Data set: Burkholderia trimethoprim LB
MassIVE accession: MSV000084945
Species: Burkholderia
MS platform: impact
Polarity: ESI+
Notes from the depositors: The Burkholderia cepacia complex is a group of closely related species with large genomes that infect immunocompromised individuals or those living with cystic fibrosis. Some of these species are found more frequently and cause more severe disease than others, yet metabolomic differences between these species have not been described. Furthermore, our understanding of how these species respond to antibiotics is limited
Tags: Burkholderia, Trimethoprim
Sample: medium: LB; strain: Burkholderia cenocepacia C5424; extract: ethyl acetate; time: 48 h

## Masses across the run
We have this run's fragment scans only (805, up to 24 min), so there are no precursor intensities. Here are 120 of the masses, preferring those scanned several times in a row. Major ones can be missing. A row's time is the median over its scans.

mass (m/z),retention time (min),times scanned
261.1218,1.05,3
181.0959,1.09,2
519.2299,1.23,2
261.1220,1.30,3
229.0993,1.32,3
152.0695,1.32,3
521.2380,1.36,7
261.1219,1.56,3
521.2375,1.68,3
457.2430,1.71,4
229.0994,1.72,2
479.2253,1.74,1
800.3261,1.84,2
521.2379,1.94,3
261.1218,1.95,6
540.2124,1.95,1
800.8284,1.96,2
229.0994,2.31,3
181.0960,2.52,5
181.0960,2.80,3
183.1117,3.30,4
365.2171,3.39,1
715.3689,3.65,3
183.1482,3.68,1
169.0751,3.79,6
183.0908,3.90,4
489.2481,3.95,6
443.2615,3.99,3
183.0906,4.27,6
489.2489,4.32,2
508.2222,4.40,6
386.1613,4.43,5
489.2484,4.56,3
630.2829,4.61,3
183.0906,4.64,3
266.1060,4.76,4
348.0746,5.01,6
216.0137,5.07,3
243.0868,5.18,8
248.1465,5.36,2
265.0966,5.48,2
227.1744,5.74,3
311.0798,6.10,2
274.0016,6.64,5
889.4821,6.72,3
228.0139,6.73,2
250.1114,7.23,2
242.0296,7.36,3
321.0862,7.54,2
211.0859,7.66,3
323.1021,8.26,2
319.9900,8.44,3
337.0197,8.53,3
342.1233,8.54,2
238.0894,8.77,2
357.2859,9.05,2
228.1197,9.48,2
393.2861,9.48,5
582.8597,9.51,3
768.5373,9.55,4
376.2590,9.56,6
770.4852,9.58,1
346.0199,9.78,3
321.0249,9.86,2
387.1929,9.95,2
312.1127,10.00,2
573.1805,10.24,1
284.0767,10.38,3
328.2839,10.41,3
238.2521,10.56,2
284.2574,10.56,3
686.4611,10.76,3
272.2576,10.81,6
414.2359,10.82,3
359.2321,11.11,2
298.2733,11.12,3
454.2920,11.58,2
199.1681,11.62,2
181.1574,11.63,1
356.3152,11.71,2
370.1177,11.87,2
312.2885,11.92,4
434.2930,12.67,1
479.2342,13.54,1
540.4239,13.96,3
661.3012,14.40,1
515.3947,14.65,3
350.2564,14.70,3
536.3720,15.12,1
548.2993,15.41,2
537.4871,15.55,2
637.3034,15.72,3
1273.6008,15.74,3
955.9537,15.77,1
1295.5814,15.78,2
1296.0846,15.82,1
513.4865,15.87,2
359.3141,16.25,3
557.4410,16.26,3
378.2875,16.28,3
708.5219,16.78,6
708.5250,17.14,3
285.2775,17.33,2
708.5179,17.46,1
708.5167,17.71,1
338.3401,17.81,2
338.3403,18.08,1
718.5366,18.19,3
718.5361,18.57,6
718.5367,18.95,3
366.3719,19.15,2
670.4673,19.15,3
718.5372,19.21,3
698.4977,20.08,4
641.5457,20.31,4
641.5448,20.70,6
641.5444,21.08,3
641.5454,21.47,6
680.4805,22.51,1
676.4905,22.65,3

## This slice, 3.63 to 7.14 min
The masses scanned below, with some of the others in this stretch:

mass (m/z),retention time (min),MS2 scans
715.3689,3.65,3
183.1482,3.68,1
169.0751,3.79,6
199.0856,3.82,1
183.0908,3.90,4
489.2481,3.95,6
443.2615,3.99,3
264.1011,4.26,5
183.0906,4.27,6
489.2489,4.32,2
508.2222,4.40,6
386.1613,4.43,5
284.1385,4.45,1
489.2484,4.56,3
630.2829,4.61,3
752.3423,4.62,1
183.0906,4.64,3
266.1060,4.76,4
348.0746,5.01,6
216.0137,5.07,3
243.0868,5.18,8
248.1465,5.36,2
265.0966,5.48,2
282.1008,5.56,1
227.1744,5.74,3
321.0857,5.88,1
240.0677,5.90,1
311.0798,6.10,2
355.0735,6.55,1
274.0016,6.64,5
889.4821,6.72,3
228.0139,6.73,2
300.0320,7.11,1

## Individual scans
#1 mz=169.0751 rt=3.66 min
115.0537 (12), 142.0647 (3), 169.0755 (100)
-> Tentatively Norharman, c1ccc2c(c1)[nH]c1cnccc12 (C11H8N2, [M+H]+). Confidence 0.54. Class: Indoles and derivatives.
Ranked candidates for C11H8N2 [M+H]+:
  Norharman, c1ccc2c(c1)[nH]c1cnccc12: 0.54
  5-Carboline, c1ccc2c(c1)[nH]c1ccncc12: 0.04
  none of these: 0.42
Fragment ions:
  115.0537 C9H7+ (C2H2N2 lost)
  142.0647 C10H8N+ (HCN lost)
  169.0755 precursor

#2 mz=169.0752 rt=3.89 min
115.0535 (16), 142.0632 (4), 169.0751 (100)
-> Tentatively Norharman, c1ccc2c(c1)[nH]c1cnccc12 (C11H8N2, [M+H]+). Confidence 0.54. Class: Indoles and derivatives.
Ranked candidates for C11H8N2 [M+H]+:
  Norharman, c1ccc2c(c1)[nH]c1cnccc12: 0.54
  5-Carboline, c1ccc2c(c1)[nH]c1ccncc12: 0.04
  none of these: 0.42
Fragment ions:
  115.0535 C9H7+ (C2H2N2 lost)
  169.0751 precursor

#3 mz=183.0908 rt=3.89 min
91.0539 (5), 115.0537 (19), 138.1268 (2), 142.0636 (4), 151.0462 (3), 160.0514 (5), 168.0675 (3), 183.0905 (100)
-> Likely Harman, Cc1nccc2c1[nH]c1ccccc12 (C12H10N2, [M+H]+). Confidence 0.84. Class: Harmala alkaloids.
Ranked candidates for C12H10N2 [M+H]+:
  Harman, Cc1nccc2c1[nH]c1ccccc12: 0.84
  none of these: 0.16
Fragment ions:
  91.0539 C7H7+ (C5H4N2 lost)
  115.0537 C9H7+ (C3H4N2 lost)
  142.0636 C10H8N+ (C2H3N lost)
  168.0675 C11H8N2+•
  183.0905 precursor

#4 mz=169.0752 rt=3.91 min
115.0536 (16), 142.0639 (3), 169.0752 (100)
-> Tentatively Norharman, c1ccc2c(c1)[nH]c1cnccc12 (C11H8N2, [M+H]+). Confidence 0.54.
Ranked candidates for C11H8N2 [M+H]+:
  Norharman, c1ccc2c(c1)[nH]c1cnccc12: 0.54
  5-Carboline, c1ccc2c(c1)[nH]c1ccncc12: 0.04
  none of these: 0.42
Fragment ions:
  115.0536 C9H7+ (C2H2N2 lost)
  142.0639 C10H8N+ (HCN lost)
  169.0752 precursor

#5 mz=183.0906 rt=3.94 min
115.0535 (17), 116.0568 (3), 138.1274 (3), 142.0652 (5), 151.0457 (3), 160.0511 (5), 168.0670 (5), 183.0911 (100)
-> Likely Harman, Cc1nccc2c1[nH]c1ccccc12 (C12H10N2, [M+H]+). Confidence 0.89. Class: Harmala alkaloids.
Ranked candidates for C12H10N2 [M+H]+:
  Harman, Cc1nccc2c1[nH]c1ccccc12: 0.89
  none of these: 0.11
Fragment ions:
  115.0535 C9H7+ (C3H4N2 lost)
  142.0652 C10H8N+ (C2H3N lost)
  168.0670 C11H8N2+•
  183.0911 precursor

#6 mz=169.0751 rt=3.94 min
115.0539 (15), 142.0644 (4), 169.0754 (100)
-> Tentatively Norharman, c1ccc2c(c1)[nH]c1cnccc12 (C11H8N2, [M+H]+). Confidence 0.54.
Ranked candidates for C11H8N2 [M+H]+:
  Norharman, c1ccc2c(c1)[nH]c1cnccc12: 0.54
  5-Carboline, c1ccc2c(c1)[nH]c1ccncc12: 0.04
  none of these: 0.42
Fragment ions:
  115.0539 C9H7+ (C2H2N2 lost)
  142.0644 C10H8N+ (HCN lost)
  169.0754 precursor

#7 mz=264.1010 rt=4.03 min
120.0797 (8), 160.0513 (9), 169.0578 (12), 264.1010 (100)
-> Ion formula C17H14NO2+; adduct and structure open. A better scan would help confirm this.

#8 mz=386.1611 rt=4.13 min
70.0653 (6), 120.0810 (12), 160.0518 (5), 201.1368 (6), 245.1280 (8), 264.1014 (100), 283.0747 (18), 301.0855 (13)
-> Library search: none. Candidate ion formulas, none certain: C21H25ClN3O2+, score 0.78. If right, neutral C21H24ClN3O2, [M+H]+. Assuming C21H25ClN3O2+: assigned product ions: 264.1014 C17H14NO2+, 201.1368 C13H17N2+, 160.0518 C7H11ClNO+, 120.0810 C8H10N+, 70.0653 C4H8N+.

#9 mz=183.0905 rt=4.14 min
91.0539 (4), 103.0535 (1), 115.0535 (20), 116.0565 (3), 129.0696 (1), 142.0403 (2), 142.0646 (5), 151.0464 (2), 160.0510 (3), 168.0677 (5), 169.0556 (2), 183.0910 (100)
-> Likely Harman, Cc1nccc2c1[nH]c1ccccc12 (C12H10N2, [M+H]+). Confidence 0.88.
Ranked candidates for C12H10N2 [M+H]+:
  Harman, Cc1nccc2c1[nH]c1ccccc12: 0.88
  none of these: 0.12
Fragment ions:
  91.0539 C7H7+ (C5H4N2 lost)
  103.0535 C8H7+ (C4H4N2 lost)
  115.0535 C9H7+ (C3H4N2 lost)
  129.0696 C10H9+ (C2H2N2 lost)
  142.0646 C10H8N+ (C2H3N lost)
  168.0677 C11H8N2+•
  183.0910 precursor

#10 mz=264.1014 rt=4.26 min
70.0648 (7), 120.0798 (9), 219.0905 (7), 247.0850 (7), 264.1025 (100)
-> Best ion formula, uncertain: C17H14NO2+. A better scan would help confirm this.

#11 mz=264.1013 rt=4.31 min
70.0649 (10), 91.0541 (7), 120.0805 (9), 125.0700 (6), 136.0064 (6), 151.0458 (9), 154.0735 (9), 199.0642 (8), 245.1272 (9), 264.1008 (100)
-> Best ion formula, uncertain: C17H14NO2+. A better scan would help confirm this.

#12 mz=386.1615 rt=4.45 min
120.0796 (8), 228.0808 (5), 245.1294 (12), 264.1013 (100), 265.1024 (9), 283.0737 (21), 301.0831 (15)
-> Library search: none. Formula: undetermined. Fragments with one fitting formula: 120.0796 C8H10N+.

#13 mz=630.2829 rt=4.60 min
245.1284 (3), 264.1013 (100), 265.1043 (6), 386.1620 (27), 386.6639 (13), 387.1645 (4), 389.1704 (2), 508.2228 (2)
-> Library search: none. Candidate ion formulas, none certain: C31H45NNaO11+, score 0.10.

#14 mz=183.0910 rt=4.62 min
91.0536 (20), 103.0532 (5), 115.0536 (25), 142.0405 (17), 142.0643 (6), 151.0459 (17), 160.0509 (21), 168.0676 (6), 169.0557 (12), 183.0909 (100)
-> C12H10N2, seen as [M+H]+; assigned to Harman, Cc1nccc2c1[nH]c1ccccc12.

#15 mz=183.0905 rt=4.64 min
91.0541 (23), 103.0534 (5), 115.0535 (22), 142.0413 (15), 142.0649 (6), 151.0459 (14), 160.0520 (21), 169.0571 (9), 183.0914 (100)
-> [M+H]+ of C12H10N2; a weak lead is Harman, Cc1nccc2c1[nH]c1ccccc12 or something close to it.

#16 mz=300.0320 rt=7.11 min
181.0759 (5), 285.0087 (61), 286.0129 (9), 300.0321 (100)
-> Reads as siloxane background ion. Confidence 0.95.

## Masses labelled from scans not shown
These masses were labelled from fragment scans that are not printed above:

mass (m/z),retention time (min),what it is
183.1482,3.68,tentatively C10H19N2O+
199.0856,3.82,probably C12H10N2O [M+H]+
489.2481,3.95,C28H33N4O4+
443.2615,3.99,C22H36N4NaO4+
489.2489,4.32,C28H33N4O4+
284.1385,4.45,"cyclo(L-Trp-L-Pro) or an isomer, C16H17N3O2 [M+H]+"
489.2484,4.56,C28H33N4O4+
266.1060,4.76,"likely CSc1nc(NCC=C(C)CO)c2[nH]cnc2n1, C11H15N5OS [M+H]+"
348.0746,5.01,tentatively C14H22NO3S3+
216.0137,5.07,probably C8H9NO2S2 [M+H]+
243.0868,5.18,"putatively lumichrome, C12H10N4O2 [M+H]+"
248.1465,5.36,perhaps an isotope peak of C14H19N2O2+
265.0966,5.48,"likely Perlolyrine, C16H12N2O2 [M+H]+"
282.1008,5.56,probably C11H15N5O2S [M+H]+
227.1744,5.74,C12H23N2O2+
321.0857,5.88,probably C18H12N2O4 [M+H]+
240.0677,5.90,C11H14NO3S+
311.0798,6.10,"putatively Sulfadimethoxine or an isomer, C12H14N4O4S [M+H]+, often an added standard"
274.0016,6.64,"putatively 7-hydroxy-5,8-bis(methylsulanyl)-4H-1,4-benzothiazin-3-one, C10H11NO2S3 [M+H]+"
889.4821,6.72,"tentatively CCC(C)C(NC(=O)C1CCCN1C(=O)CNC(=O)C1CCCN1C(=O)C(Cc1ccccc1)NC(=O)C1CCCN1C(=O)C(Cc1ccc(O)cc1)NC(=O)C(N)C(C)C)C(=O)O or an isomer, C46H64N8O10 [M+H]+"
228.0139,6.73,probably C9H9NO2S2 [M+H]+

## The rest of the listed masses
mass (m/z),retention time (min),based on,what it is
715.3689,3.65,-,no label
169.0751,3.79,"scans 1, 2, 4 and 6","tentatively Norharman, C11H8N2 [M+H]+"
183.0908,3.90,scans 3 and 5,"likely Harman, C12H10N2 [M+H]+"
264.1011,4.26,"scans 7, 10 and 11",probably C17H14NO2+
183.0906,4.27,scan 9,"likely Harman, C12H10N2 [M+H]+"
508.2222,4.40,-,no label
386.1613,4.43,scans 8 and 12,no label
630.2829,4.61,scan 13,no label
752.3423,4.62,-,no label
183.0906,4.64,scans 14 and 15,"likely Harman, C12H10N2 [M+H]+"
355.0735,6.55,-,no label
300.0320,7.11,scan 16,probably a siloxane background ion